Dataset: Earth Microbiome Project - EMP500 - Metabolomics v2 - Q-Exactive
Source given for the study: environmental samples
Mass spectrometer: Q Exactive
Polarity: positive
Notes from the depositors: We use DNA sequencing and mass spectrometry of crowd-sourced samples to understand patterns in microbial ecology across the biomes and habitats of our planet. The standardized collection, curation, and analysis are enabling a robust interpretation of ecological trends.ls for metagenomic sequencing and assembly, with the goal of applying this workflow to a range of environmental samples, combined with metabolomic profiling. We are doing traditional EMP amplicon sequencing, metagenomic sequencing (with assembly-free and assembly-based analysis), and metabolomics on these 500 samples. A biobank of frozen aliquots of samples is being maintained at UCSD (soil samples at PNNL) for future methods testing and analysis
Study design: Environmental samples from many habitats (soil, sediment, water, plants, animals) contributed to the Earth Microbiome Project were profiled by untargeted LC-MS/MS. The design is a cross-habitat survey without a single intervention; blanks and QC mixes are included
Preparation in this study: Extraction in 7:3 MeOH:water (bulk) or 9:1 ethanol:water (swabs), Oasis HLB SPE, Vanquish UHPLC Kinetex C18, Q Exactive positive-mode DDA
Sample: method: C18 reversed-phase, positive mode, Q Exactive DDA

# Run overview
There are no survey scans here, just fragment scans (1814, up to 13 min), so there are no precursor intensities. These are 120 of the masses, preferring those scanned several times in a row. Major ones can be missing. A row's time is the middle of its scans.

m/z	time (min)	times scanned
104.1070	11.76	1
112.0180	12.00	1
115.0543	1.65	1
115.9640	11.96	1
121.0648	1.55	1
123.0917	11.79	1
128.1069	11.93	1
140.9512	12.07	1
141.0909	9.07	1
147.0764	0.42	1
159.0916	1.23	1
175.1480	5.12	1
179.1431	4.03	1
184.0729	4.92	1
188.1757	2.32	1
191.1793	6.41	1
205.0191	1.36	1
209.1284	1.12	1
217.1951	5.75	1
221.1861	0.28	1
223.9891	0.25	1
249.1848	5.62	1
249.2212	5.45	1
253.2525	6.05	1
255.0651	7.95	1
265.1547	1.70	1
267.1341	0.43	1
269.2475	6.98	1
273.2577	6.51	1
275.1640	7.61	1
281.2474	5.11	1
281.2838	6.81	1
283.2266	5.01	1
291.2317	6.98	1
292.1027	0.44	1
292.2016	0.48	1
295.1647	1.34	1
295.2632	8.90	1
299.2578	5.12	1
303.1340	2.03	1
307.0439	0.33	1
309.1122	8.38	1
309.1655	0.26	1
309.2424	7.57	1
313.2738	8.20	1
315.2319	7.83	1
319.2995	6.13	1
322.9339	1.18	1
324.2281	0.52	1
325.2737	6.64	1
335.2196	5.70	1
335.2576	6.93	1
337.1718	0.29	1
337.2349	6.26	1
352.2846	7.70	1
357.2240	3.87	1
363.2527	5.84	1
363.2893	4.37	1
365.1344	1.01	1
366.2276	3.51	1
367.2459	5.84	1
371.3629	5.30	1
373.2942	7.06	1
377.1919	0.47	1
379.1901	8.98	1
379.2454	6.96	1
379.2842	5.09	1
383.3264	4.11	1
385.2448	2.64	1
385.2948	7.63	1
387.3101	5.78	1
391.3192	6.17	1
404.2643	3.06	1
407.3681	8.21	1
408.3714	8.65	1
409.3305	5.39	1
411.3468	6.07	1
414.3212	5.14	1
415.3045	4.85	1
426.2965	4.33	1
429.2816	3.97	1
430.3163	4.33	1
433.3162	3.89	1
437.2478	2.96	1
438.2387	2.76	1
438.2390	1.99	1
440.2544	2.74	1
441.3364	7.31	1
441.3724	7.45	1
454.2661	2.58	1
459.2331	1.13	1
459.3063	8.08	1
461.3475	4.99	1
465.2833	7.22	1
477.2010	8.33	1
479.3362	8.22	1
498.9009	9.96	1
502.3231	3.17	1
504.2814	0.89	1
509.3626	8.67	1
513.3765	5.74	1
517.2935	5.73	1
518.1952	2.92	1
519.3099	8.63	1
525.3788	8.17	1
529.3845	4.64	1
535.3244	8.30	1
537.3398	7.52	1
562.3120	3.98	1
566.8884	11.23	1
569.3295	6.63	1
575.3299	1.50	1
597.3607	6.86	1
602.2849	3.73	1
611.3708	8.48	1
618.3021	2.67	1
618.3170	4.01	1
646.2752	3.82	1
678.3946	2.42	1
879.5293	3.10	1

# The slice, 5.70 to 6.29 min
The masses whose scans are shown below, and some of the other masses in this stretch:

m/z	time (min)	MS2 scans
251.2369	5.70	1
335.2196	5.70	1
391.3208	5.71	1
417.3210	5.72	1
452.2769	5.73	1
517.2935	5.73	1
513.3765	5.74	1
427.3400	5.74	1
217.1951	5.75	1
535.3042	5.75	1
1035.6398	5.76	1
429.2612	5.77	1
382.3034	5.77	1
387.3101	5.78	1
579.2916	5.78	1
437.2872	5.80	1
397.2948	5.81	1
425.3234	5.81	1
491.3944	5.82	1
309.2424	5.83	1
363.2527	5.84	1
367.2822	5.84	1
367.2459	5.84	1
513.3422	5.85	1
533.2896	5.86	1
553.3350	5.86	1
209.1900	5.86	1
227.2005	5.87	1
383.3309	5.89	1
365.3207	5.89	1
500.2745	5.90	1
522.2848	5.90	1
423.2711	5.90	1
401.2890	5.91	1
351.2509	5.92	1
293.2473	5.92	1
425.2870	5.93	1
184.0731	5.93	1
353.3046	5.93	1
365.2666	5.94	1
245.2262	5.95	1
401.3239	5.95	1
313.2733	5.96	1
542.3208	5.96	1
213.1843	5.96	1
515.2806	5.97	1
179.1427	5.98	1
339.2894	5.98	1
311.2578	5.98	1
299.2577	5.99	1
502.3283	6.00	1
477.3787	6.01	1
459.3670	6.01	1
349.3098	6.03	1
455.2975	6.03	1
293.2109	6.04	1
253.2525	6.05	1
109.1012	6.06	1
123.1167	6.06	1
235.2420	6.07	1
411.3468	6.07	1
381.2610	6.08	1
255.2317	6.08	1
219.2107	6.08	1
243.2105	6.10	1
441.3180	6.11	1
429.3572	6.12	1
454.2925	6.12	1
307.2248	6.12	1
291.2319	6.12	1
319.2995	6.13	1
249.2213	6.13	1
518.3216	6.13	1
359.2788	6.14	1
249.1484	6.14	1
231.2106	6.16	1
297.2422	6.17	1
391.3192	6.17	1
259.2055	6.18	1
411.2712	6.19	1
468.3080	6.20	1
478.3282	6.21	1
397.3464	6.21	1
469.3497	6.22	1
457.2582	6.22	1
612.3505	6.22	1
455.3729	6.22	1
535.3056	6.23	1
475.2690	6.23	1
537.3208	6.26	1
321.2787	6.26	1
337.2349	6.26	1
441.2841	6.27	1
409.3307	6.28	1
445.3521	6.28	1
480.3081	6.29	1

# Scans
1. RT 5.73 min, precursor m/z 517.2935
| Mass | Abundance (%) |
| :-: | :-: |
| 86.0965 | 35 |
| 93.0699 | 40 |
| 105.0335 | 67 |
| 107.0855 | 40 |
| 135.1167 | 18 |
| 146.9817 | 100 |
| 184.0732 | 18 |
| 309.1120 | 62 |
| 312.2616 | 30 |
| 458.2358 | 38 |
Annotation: Fragments with one fitting formula: 107.0855 C8H11+, 93.0699 C7H9+, 86.0965 C5H12N+. No formula scored well. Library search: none.

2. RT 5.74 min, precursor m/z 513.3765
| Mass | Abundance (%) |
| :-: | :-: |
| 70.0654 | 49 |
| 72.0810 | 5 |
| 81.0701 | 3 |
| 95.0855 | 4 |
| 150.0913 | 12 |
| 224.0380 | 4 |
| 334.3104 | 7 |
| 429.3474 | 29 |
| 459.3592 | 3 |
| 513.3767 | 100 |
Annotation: Fragments with one fitting formula: 150.0913 C9H12NO+, 95.0855 C7H11+, 81.0701 C6H9+, 72.0810 C4H10N+, 70.0654 C4H8N+. No formula scored well. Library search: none.

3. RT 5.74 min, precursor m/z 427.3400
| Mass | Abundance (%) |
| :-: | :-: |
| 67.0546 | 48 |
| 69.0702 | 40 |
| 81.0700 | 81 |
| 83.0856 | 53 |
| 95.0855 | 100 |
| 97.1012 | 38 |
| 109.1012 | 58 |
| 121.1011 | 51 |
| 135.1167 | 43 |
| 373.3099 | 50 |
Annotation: Ion formula probably C25H47O5+.
Annotated peaks:
- m/z 67.0546 C5H7+
- m/z 69.0702 C5H9+
- m/z 81.0700 C6H9+
- m/z 83.0856 C6H11+
- m/z 95.0855 C7H11+
- m/z 97.1012 C7H13+
- m/z 109.1012 C8H13+
- m/z 373.3099 C25H41O2+ (3 H2O lost)

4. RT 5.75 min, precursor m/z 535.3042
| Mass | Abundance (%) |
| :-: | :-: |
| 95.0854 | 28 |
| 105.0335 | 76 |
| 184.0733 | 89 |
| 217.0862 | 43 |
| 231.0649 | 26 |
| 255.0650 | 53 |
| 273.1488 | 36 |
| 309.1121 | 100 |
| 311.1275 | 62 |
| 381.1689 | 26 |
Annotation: Fragments with one fitting formula: 95.0854 C7H11+. No formula scored well. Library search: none.

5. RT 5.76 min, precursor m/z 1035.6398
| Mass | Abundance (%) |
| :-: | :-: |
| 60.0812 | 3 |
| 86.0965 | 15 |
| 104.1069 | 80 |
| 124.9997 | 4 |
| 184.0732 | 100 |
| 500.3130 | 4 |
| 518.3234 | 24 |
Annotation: Probably LPC 18:3, C26H48NO7P, as [2M+H]+. Another ion of the same compound would help confirm this. Estimated probability 0.77.
Annotated peaks:
- m/z 86.0965 C5H12N+
- m/z 104.1069 C5H14NO+
- m/z 124.9997 C2H6O4P+
- m/z 184.0732 C5H15NO4P+
- m/z 500.3130 C26H47NO6P+
- m/z 518.3234 C26H49NO7P+

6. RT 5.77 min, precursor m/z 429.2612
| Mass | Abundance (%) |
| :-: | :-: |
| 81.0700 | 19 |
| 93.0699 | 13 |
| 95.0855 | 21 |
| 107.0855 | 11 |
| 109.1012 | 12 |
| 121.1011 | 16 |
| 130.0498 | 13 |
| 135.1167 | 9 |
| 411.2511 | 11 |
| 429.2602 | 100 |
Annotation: Losses from the precursor: H2O to 411.2511. Fragments with one fitting formula: 130.0498 C5H8NO3+, 109.1012 C8H13+, 107.0855 C8H11+, 95.0855 C7H11+, 93.0699 C7H9+, 81.0700 C6H9+. No formula scored well. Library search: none.

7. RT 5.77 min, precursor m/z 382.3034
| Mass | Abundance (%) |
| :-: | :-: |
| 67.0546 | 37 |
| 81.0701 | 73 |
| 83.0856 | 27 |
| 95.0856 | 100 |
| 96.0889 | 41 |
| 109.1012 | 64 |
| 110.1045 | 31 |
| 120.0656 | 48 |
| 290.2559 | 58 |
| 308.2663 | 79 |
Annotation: Ion formula C23H41O4+; adduct and structure open. The selected precursor is its M+1 isotope peak. Estimated probability 0.92.

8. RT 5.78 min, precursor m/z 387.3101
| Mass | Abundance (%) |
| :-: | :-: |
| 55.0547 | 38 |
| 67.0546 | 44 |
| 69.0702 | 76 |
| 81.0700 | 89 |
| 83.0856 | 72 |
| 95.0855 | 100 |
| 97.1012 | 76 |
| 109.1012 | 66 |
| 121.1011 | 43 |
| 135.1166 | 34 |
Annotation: C22H43O5+; most likely C22H42O5 as [M+H]+. No structure assigned. Estimated probability 0.85.
Annotated peaks:
- m/z 55.0547 C4H7+
- m/z 67.0546 C5H7+
- m/z 69.0702 C5H9+
- m/z 81.0700 C6H9+
- m/z 83.0856 C6H11+
- m/z 95.0855 C7H11+
- m/z 97.1012 C7H13+
- m/z 109.1012 C8H13+

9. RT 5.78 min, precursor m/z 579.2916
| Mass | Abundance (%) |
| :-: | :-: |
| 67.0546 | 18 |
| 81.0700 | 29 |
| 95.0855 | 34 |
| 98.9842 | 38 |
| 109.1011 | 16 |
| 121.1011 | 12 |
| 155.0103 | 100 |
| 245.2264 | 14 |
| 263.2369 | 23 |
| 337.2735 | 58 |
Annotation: Ion formula probably C27H48O11P+. Estimated probability 0.81. Likely class: Glycerophospholipids.
Annotated peaks:
- m/z 67.0546 C5H7+
- m/z 81.0700 C6H9+
- m/z 95.0855 C7H11+
- m/z 98.9842 H4O4P+
- m/z 109.1011 C8H13+
- m/z 155.0103 C3H8O5P+
- m/z 245.2264 C18H29+
- m/z 263.2369 C18H31O+
- m/z 337.2735 C21H37O3+

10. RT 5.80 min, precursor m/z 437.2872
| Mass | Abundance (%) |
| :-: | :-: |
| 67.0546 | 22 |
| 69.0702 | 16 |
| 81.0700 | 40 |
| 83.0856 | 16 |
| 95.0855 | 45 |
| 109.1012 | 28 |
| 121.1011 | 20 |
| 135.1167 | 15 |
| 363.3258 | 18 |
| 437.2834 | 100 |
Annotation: Fragments with one fitting formula: 109.1012 C8H13+, 95.0855 C7H11+, 83.0856 C6H11+, 81.0700 C6H9+, 69.0702 C5H9+, 67.0546 C5H7+. Tentative formulas, best first: C29H41OS+, score 0.21. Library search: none.

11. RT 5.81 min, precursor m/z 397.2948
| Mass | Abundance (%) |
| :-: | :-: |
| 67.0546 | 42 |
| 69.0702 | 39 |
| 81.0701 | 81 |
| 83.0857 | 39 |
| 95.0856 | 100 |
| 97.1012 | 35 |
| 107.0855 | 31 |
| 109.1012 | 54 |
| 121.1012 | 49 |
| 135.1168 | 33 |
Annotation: Ion formula probably C23H41O5+.
Annotated peaks:
- m/z 67.0546 C5H7+
- m/z 69.0702 C5H9+
- m/z 81.0701 C6H9+
- m/z 83.0857 C6H11+
- m/z 95.0856 C7H11+
- m/z 97.1012 C7H13+
- m/z 107.0855 C8H11+
- m/z 109.1012 C8H13+

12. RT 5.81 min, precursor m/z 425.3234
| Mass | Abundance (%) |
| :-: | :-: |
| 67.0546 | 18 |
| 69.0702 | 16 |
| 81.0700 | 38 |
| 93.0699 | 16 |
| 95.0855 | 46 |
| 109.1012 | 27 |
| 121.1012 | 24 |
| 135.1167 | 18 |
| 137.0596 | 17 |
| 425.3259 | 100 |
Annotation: Fragments with one fitting formula: 109.1012 C8H13+, 95.0855 C7H11+, 93.0699 C7H9+, 81.0700 C6H9+, 69.0702 C5H9+, 67.0546 C5H7+. No formula scored well. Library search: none.

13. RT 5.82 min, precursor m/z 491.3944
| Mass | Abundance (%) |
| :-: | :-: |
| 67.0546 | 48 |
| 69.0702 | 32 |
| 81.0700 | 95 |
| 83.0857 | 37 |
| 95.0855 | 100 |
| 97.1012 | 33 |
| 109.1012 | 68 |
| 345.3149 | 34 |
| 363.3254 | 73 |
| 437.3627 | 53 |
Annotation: Losses from the precursor: 3 H2O to 437.3627. Tentative formulas, best first: C27H55O7+, score 0.87. Top candidate: [M+H]+ of C27H54O7. Assuming C27H55O7+: assigned ions: 437.3627 C27H49O4+, 363.3254 C24H43O2+, 345.3149 C24H41O+, 109.1012 C8H13+, 97.1012 C7H13+, 95.0855 C7H11+, 83.0857 C6H11+, 81.0700 C6H9+, 69.0702 C5H9+, 67.0546 C5H7+. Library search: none.

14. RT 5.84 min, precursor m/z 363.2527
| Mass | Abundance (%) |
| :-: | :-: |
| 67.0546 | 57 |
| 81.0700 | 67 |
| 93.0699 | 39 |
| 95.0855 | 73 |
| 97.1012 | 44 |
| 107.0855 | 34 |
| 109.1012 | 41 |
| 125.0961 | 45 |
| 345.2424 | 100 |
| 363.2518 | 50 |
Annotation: Losses from the precursor: H2O to 345.2424. Fragments with one fitting formula: 125.0961 C8H13O+, 109.1012 C8H13+, 107.0855 C8H11+, 97.1012 C7H13+, 95.0855 C7H11+, 93.0699 C7H9+, 81.0700 C6H9+, 67.0546 C5H7+. No formula scored well. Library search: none.

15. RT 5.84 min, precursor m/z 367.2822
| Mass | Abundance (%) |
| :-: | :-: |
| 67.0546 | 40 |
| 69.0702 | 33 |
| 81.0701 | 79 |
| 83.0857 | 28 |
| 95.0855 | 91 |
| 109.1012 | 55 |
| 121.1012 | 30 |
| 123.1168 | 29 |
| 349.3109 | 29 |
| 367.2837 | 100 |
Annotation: Fragments with one fitting formula: 123.1168 C9H15+, 109.1012 C8H13+, 95.0855 C7H11+, 83.0857 C6H11+, 81.0701 C6H9+, 69.0702 C5H9+, 67.0546 C5H7+. Tentative formulas, best first: C20H40NaO4+, score 0.13. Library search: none.

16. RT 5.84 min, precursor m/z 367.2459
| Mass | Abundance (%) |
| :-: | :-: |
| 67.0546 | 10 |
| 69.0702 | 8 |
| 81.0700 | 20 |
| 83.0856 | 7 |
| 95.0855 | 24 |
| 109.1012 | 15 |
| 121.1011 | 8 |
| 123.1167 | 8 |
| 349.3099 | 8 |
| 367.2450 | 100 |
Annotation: Ion formula probably C19H36NaO5+. Estimated probability 0.54.
Annotated peaks:
- m/z 67.0546 C5H7+
- m/z 69.0702 C5H9+
- m/z 81.0700 C6H9+
- m/z 83.0856 C6H11+
- m/z 95.0855 C7H11+
- m/z 109.1012 C8H13+
- m/z 123.1167 C9H15+
- m/z 367.2450 C19H36NaO5+ precursor

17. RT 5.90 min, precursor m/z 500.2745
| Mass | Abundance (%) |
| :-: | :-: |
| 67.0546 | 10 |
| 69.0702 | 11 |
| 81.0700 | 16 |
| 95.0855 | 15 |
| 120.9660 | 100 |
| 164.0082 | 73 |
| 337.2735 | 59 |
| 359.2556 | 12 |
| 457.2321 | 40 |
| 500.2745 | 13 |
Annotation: Ion formula C23H44NNaO7P+; adduct and structure open. Estimated probability 1.00. Likely class: Glycerophospholipids.
Annotated peaks:
- m/z 67.0546 C5H7+
- m/z 69.0702 C5H9+
- m/z 81.0700 C6H9+
- m/z 95.0855 C7H11+
- m/z 164.0082 C2H8NNaO4P+
- m/z 337.2735 C21H37O3+ (C2H7NNaO4P lost)
- m/z 359.2556 C21H36NaO3+ (C2H8NO4P lost)
- m/z 457.2321 C21H39NaO7P+ (C2H5N lost)
- m/z 500.2745 C23H44NNaO7P+ precursor

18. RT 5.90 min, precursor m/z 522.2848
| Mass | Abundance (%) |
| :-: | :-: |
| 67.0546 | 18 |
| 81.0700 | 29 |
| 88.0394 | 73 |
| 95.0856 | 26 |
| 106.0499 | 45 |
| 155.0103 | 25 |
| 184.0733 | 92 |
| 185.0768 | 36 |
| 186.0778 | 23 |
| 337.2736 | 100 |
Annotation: A weak lead: LPS 18:2, C24H44NO9P, [M+H]+. Estimated probability 0.51.
Annotated peaks:
- m/z 67.0546 C5H7+
- m/z 81.0700 C6H9+
- m/z 88.0394 C3H6NO2+
- m/z 95.0856 C7H11+
- m/z 106.0499 C3H8NO3+
- m/z 155.0103 C3H8O5P+
- m/z 184.0733 C5H15NO4P+
- m/z 337.2736 C21H37O3+ (C3H8NO6P lost)

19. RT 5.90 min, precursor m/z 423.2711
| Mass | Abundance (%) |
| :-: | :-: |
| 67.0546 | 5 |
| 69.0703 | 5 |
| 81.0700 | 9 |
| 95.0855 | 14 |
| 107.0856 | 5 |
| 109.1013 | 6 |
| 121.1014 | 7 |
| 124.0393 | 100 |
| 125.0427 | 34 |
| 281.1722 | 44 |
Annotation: Ion formula probably C22H40NaO6+. This scan alone may not settle the call.

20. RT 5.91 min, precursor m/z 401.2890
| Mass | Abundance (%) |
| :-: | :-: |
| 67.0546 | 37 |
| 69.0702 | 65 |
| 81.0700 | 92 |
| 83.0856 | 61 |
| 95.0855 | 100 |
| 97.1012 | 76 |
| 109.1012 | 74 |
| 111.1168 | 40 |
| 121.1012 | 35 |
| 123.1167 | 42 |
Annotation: Tentative formulas, best first: C22H41O6+, score 0.60. Top candidate: [M+H]+ of C22H40O6. Assuming C22H41O6+: fragment formulas: 123.1167 C9H15+, 111.1168 C8H15+, 109.1012 C8H13+, 97.1012 C7H13+, 95.0855 C7H11+, 83.0856 C6H11+, 81.0700 C6H9+, 69.0702 C5H9+, 67.0546 C5H7+. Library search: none.

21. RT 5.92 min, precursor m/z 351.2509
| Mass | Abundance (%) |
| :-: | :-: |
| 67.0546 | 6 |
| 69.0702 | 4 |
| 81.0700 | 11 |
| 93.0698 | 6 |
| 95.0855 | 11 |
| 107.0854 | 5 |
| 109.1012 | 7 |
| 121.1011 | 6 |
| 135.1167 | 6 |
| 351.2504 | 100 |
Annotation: Fragments with one fitting formula: 109.1012 C8H13+, 107.0854 C8H11+, 95.0855 C7H11+, 93.0698 C7H9+, 81.0700 C6H9+, 69.0702 C5H9+, 67.0546 C5H7+. Tentative formulas, best first: C19H36NaO4+, score 0.25. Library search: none.

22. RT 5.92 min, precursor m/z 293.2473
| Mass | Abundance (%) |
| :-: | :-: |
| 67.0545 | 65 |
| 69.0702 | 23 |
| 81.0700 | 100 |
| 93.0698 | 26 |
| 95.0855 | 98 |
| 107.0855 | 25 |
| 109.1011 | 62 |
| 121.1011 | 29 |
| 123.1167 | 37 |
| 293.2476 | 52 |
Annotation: A weak lead: FA 18:3 methyl ester, C19H32O2, [M+H]+. Estimated probability 0.59.
Annotated peaks:
- m/z 67.0545 C5H7+
- m/z 69.0702 C5H9+
- m/z 81.0700 C6H9+
- m/z 93.0698 C7H9+
- m/z 95.0855 C7H11+ (C12H22O2 lost)
- m/z 107.0855 C8H11+ (C11H22O2 lost)
- m/z 109.1011 C8H13+ (C11H20O2 lost)
- m/z 123.1167 C9H15+ (C10H18O2 lost)
- m/z 293.2476 C19H33O2+ precursor

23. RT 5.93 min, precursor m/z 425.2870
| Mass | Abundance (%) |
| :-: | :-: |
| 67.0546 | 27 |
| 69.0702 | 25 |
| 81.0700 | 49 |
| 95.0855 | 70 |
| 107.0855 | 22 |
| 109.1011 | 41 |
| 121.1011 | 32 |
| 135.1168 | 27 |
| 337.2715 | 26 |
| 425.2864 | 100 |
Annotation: Fragments with one fitting formula: 109.1011 C8H13+, 107.0855 C8H11+, 95.0855 C7H11+, 81.0700 C6H9+, 69.0702 C5H9+, 67.0546 C5H7+. Tentative formulas, best first: C22H42NaO6+, score 0.14. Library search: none.

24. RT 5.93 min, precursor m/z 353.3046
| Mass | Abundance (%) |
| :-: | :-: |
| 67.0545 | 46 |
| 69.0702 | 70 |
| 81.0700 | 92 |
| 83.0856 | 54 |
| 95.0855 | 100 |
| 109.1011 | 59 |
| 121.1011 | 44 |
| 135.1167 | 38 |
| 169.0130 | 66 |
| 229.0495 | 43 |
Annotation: Fragments with one fitting formula: 109.1011 C8H13+, 95.0855 C7H11+, 83.0856 C6H11+, 81.0700 C6H9+, 69.0702 C5H9+, 67.0545 C5H7+. No formula scored well. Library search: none.

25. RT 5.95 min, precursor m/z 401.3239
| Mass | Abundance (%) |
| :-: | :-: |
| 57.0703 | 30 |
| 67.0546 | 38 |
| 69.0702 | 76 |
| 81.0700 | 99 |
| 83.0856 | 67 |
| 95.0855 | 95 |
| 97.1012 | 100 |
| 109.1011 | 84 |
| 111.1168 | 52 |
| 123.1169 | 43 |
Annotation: Tentative formulas, best first: C27H45S+, score 0.81. Assuming C27H45S+: peaks explained: 123.1169 C9H15+, 111.1168 C8H15+, 109.1011 C8H13+, 97.1012 C7H13+, 95.0855 C7H11+, 83.0856 C6H11+, 81.0700 C6H9+, 69.0702 C5H9+, 67.0546 C5H7+, 57.0703 C4H9+. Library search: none.

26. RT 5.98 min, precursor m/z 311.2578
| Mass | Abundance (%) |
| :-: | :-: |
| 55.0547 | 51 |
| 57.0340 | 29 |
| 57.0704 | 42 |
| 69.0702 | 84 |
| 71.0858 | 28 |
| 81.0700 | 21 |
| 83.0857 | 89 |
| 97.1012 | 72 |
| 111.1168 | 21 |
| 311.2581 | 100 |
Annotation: A weak lead: MG 16:1, C19H36O4, [M+H-H2O]+. Estimated probability 0.53.
Annotated peaks:
- m/z 55.0547 C4H7+
- m/z 57.0340 C3H5O+
- m/z 57.0704 C4H9+
- m/z 69.0702 C5H9+
- m/z 71.0858 C5H11+
- m/z 81.0700 C6H9+
- m/z 83.0857 C6H11+
- m/z 97.1012 C7H13+
- m/z 111.1168 C8H15+
- m/z 311.2581 C19H35O3+ precursor

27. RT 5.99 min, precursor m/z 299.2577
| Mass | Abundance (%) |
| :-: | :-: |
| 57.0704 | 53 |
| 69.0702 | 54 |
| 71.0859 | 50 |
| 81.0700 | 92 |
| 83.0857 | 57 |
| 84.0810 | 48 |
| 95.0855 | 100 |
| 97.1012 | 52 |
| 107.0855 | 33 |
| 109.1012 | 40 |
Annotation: Fragments with one fitting formula: 109.1012 C8H13+, 97.1012 C7H13+, 95.0855 C7H11+, 84.0810 C5H10N+, 83.0857 C6H11+, 81.0700 C6H9+, 71.0859 C5H11+, 69.0702 C5H9+. No formula scored well. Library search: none.

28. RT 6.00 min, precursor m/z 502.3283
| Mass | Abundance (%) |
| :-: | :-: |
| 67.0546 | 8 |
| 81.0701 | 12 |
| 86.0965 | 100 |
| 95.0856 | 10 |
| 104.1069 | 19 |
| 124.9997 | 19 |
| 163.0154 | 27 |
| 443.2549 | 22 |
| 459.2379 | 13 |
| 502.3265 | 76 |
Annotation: C26H49NO6P+; most likely C26H48NO6P as [M+H]+. No structure assigned. Estimated probability 0.71.
Annotated peaks:
- m/z 67.0546 C5H7+
- m/z 81.0701 C6H9+
- m/z 86.0965 C5H12N+
- m/z 95.0856 C7H11+
- m/z 104.1069 C5H14NO+
- m/z 124.9997 C2H6O4P+
- m/z 163.0154 C5H8O4P+
- m/z 443.2549 C23H40O6P+ (C3H9N lost)
- m/z 502.3265 C26H49NO6P+ precursor

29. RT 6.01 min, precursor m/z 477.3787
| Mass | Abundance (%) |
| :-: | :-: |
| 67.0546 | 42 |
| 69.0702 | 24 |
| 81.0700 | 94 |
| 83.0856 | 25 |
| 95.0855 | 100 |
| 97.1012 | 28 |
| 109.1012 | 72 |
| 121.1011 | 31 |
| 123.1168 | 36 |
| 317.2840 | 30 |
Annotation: C26H53O7+; most likely C26H52O7 as [M+H]+. No structure assigned. Estimated probability 0.86.
Annotated peaks:
- m/z 67.0546 C5H7+
- m/z 69.0702 C5H9+
- m/z 81.0700 C6H9+
- m/z 83.0856 C6H11+
- m/z 95.0855 C7H11+
- m/z 97.1012 C7H13+
- m/z 109.1012 C8H13+
- m/z 123.1168 C9H15+
Structure candidates for C26H52O7 [M+H]+, most likely first:
- cyclohexacosane-1,1,2,2,3,3,4-heptol, OC1CCCCCCCCCCCCCCCCCCCCCCC(O)(O)C(O)(O)C1(O)O: 8%
- CCCCCCCCCC(O)C(O)CCC(O)C(O)CCCCCCCCCC(O)C(=O)O (in silico): 5%
- something else: 87%

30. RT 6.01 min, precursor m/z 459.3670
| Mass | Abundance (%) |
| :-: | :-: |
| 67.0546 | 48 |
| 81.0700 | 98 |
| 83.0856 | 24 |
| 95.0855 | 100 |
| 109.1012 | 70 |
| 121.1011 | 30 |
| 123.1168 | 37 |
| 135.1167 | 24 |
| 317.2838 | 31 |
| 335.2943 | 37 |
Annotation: Appears at about the same time as scan 29, and together they fit one molecule, C26H52O7, as [M+H]+ there and [M+H-H2O]+ here. The ion is then C26H51O6+.
Annotated peaks:
- m/z 67.0546 C5H7+
- m/z 81.0700 C6H9+
- m/z 83.0856 C6H11+
- m/z 95.0855 C7H11+
- m/z 109.1012 C8H13+
- m/z 123.1168 C9H15+

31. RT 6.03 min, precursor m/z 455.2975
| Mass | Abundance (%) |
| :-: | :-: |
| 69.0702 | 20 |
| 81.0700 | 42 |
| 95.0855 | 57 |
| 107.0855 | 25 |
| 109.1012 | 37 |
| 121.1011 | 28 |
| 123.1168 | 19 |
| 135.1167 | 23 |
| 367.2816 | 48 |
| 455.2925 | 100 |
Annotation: Fragments with one fitting formula: 123.1168 C9H15+, 109.1012 C8H13+, 107.0855 C8H11+, 95.0855 C7H11+, 81.0700 C6H9+, 69.0702 C5H9+. No formula scored well. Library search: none.

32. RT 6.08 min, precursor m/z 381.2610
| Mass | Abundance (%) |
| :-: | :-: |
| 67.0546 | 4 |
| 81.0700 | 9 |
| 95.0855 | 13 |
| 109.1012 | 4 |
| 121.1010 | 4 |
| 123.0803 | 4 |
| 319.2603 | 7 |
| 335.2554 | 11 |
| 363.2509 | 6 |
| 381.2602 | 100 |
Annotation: C20H38NaO5+; most likely C20H38O5 as [M+Na]+. No structure assigned. Another ion of the same compound would help confirm this. Estimated probability 0.85.
Annotated peaks:
- m/z 67.0546 C5H7+
- m/z 81.0700 C6H9+
- m/z 95.0855 C7H11+
- m/z 109.1012 C8H13+
- m/z 123.0803 C8H11O+
- m/z 319.2603 C19H36NaO2+ (CH2O3 lost)
- m/z 335.2554 C19H36NaO3+ (CH2O2 lost)
- m/z 363.2509 C20H36NaO4+ (H2O lost)
- m/z 381.2602 C20H38NaO5+ precursor

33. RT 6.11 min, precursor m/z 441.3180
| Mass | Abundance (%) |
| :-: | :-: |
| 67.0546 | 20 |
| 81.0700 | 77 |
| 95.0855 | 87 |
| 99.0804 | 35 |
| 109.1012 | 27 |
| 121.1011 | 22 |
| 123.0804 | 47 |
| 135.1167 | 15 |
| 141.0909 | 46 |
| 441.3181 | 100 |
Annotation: Fragments with one fitting formula: 141.0909 C8H13O2+, 123.0804 C8H11O+, 109.1012 C8H13+, 99.0804 C6H11O+, 95.0855 C7H11+, 81.0700 C6H9+, 67.0546 C5H7+. Tentative formulas, best first: C23H46NaO6+, score 0.14. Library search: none.

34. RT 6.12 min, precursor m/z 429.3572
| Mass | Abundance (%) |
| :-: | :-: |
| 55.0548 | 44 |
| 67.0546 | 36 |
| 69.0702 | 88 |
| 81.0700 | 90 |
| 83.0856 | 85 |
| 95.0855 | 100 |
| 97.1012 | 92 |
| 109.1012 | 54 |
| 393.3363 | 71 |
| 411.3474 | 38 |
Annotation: A weak lead: MG 22:1;O, C25H48O5, [M+H]+. Estimated probability 0.60.
Annotated peaks:
- m/z 55.0548 C4H7+
- m/z 67.0546 C5H7+
- m/z 69.0702 C5H9+
- m/z 81.0700 C6H9+
- m/z 83.0856 C6H11+
- m/z 95.0855 C7H11+
- m/z 97.1012 C7H13+
- m/z 109.1012 C8H13+
- m/z 393.3363 C25H45O3+ (2 H2O lost)
- m/z 411.3474 C25H47O4+ (H2O lost)

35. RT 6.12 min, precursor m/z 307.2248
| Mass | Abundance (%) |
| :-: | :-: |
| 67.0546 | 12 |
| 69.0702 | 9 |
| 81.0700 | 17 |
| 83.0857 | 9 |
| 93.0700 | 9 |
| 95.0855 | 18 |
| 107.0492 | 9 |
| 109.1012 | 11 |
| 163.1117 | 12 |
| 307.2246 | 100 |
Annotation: Ion formula probably C17H32NaO3+. Another ion of the same compound would help confirm this. Estimated probability 0.89.
Annotated peaks:
- m/z 67.0546 C5H7+
- m/z 69.0702 C5H9+
- m/z 81.0700 C6H9+
- m/z 83.0857 C6H11+
- m/z 93.0700 C7H9+
- m/z 95.0855 C7H11+
- m/z 107.0492 C7H7O+
- m/z 109.1012 C8H13+ (C9H19NaO3 lost)
- m/z 163.1117 C11H15O+
- m/z 307.2246 C17H32NaO3+ precursor

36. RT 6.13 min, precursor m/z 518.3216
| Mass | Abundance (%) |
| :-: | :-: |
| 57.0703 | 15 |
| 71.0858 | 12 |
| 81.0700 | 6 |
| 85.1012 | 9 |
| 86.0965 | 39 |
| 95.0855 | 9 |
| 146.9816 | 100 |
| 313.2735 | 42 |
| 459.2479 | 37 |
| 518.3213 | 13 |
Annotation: Probably LPC 16:0, C24H50NO7P, as [M+Na]+. Estimated probability 0.73.
Annotated peaks:
- m/z 57.0703 C4H9+
- m/z 71.0858 C5H11+
- m/z 81.0700 C6H9+
- m/z 85.1012 C6H13+
- m/z 86.0965 C5H12N+
- m/z 95.0855 C7H11+
- m/z 146.9816 C2H5NaO4P+
- m/z 313.2735 C19H37O3+
- m/z 459.2479 C21H41NaO7P+ (C3H9N lost)
- m/z 518.3213 C24H50NNaO7P+ precursor

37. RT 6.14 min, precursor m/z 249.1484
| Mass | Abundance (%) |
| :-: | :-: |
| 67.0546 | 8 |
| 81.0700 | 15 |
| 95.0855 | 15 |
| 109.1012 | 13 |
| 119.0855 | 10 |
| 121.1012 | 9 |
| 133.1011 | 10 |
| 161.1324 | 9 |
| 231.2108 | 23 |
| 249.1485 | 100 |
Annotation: Ion formula C15H21O3+; adduct and structure open. Estimated probability 1.00.
Annotated peaks:
- m/z 67.0546 C5H7+ (C10H14O3 lost)
- m/z 81.0700 C6H9+ (C9H12O3 lost)
- m/z 95.0855 C7H11+ (C8H10O3 lost)
- m/z 109.1012 C8H13+ (C7H8O3 lost)
- m/z 119.0855 C9H11+ (C6H10O3 lost)
- m/z 133.1011 C10H13+ (C5H8O3 lost)
- m/z 161.1324 C12H17+ (C3H4O3 lost)
- m/z 249.1485 C15H21O3+ precursor

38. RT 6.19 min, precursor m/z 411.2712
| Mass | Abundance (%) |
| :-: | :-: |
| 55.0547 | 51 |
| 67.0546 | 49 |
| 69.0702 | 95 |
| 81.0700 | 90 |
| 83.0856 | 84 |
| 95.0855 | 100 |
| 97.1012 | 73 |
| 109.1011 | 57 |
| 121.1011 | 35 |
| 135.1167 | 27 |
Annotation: Ion formula probably C21H40NaO6+. Another ion of the same compound would help confirm this. Estimated probability 0.66.
Annotated peaks:
- m/z 55.0547 C4H7+
- m/z 67.0546 C5H7+
- m/z 69.0702 C5H9+
- m/z 81.0700 C6H9+
- m/z 83.0856 C6H11+
- m/z 95.0855 C7H11+
- m/z 97.1012 C7H13+
- m/z 109.1011 C8H13+

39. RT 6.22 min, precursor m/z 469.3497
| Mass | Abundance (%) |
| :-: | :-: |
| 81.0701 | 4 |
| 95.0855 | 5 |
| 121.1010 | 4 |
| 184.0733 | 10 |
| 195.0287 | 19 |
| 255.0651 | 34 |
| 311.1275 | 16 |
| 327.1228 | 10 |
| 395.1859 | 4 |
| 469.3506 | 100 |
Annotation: Fragments with one fitting formula: 95.0855 C7H11+, 81.0701 C6H9+. No formula scored well. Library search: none.

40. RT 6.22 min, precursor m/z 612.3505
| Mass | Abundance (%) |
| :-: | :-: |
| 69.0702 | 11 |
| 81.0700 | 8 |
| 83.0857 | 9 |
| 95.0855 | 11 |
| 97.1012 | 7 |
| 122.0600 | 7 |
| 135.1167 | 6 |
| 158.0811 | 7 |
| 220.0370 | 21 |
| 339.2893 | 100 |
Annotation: Ion formula probably C28H55NO11P+. Estimated probability 0.59.
Annotated peaks:
- m/z 69.0702 C5H9+
- m/z 81.0700 C6H9+
- m/z 83.0857 C6H11+
- m/z 95.0855 C7H11+
- m/z 97.1012 C7H13+
- m/z 122.0600 C7H8NO+
- m/z 158.0811 C7H12NO3+
- m/z 220.0370 C7H11NO5P+
- m/z 339.2893 C21H39O3+

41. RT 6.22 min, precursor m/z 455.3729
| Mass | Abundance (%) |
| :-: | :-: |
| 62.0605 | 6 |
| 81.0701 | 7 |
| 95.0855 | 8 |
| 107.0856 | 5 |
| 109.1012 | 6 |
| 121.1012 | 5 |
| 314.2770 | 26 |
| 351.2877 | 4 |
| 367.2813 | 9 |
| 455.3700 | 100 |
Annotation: Fragments with one fitting formula: 109.1012 C8H13+, 107.0856 C8H11+, 95.0855 C7H11+, 81.0701 C6H9+, 62.0605 C2H8NO+. No formula scored well. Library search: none.

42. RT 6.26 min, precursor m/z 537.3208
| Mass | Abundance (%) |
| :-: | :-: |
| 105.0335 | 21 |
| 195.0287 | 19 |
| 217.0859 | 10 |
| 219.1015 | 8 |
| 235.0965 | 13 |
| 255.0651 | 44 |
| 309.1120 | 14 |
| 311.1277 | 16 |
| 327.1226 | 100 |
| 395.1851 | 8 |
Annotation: C33H45O6+; most likely C33H44O6 as [M+H]+. No structure assigned. This scan alone may not settle the call. Estimated probability 0.89.
Annotated peaks:
- m/z 105.0335 C7H5O+
- m/z 195.0287 C9H7O5+
- m/z 217.0859 C13H13O3+
- m/z 219.1015 C13H15O3+
- m/z 235.0965 C13H15O4+
- m/z 255.0651 C15H11O4+
- m/z 309.1120 C19H17O4+
- m/z 311.1277 C19H19O4+
- m/z 327.1226 C19H19O5+
- m/z 395.1851 C24H27O5+ (C9H18O lost)

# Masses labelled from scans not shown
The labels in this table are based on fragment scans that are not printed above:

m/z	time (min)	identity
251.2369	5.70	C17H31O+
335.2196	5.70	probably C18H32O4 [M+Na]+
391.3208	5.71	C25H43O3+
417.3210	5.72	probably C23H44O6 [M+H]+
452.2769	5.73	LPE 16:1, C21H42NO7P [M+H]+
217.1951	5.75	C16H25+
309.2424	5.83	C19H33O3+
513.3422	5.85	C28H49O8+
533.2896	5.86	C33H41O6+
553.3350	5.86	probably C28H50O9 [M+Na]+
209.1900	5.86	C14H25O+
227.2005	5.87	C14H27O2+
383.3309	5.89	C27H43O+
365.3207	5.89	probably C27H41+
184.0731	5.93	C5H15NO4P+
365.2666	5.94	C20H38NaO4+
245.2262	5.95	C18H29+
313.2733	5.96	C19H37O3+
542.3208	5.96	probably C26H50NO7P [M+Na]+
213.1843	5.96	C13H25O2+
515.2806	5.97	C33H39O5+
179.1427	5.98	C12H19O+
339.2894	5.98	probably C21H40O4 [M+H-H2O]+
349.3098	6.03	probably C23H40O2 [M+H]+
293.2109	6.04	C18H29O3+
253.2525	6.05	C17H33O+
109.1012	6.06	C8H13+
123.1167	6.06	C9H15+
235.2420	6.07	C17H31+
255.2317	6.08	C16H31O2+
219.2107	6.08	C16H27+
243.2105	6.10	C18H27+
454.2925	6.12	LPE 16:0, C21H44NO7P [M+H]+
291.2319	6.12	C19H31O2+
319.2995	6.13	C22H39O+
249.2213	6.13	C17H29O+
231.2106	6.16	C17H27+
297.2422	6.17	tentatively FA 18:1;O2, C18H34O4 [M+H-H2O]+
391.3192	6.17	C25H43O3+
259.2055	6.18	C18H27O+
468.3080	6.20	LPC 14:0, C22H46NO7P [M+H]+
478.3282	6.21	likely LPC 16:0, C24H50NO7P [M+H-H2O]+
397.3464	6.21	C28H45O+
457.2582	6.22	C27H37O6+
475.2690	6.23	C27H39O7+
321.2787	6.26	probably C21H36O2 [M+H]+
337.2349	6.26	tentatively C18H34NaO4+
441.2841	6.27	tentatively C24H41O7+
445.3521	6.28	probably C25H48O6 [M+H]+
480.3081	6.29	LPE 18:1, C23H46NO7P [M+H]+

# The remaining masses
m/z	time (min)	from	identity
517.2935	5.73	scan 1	not assigned
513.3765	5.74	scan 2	not assigned
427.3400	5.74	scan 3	tentatively C25H47O5+
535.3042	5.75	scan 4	not assigned
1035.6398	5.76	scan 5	likely LPC 18:3, C26H48NO7P [2M+H]+
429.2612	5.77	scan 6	not assigned
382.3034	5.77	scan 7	perhaps an isotope peak of C23H41O4+
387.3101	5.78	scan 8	probably C22H42O5 [M+H]+
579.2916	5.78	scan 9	tentatively C27H48O11P+
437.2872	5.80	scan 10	not assigned
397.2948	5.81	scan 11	tentatively C23H41O5+
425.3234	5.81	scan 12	not assigned
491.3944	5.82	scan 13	not assigned
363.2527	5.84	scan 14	not assigned
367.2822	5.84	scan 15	not assigned
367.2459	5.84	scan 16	tentatively C19H36NaO5+
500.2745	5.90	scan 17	C23H44NNaO7P+
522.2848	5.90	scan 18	tentatively LPS 18:2, C24H44NO9P [M+H]+
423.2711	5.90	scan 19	tentatively C22H40NaO6+
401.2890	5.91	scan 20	not assigned
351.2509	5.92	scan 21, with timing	probably [M+Na]+ of the molecule that gives 311.2578 (tentatively MG 16:1)
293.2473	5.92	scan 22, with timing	tentatively FA 18:3 methyl ester, C19H32O2 [M+H]+, though it may just be [M+H-2H2O]+ of the molecule that gives 311.2578 (tentatively MG 16:1)
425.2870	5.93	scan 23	not assigned
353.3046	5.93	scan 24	not assigned
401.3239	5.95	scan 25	not assigned
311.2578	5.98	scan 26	tentatively MG 16:1, C19H36O4 [M+H-H2O]+
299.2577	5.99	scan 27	not assigned
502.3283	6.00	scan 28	probably C26H48NO6P [M+H]+
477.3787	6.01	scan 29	probably C26H52O7 [M+H]+
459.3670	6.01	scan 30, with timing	probably [M+H-H2O]+ of the molecule that gives 477.3787 (C26H52O7)
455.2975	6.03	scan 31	not assigned
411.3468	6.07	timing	probably [M+H-H2O]+ of the molecule that gives 429.3572 (tentatively MG 22:1;O)
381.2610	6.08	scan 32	probably C20H38O5 [M+Na]+
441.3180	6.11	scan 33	not assigned
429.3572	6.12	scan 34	tentatively MG 22:1;O, C25H48O5 [M+H]+
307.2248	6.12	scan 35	tentatively C17H32NaO3+
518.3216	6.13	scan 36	likely LPC 16:0, C24H50NO7P [M+Na]+
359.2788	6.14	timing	probably [M+H]+ of the molecule that gives 381.2610 (C20H38O5)
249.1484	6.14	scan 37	C15H21O3+
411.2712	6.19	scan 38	tentatively C21H40NaO6+
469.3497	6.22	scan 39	not assigned
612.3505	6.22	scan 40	tentatively C28H55NO11P+
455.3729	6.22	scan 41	not assigned
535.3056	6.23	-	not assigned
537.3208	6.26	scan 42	probably C33H44O6 [M+H]+
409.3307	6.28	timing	probably [M+H-2H2O]+ of the molecule that gives 445.3521 (C25H48O6)

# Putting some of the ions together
- At 5.98 min, 2 masses probably come from one molecule, tentatively MG 16:1 (C19H36O4): 311.2578 [M+H-H2O]+ and 351.2509 [M+Na]+.
- At 6.01 min, 2 masses probably come from one molecule, C26H52O7: 477.3787 [M+H]+ and 459.3670 [M+H-H2O]+.
- At 6.08 min, 2 masses probably come from one molecule, C20H38O5: 381.2610 [M+Na]+ and 359.2788 [M+H]+.
- At 6.12 min, 2 masses probably come from one molecule, tentatively MG 22:1;O (C25H48O5): 429.3572 [M+H]+ and 411.3468 [M+H-H2O]+.
- At 6.28 min, 2 masses probably come from one molecule, C25H48O6: 445.3521 [M+H]+ and 409.3307 [M+H-2H2O]+.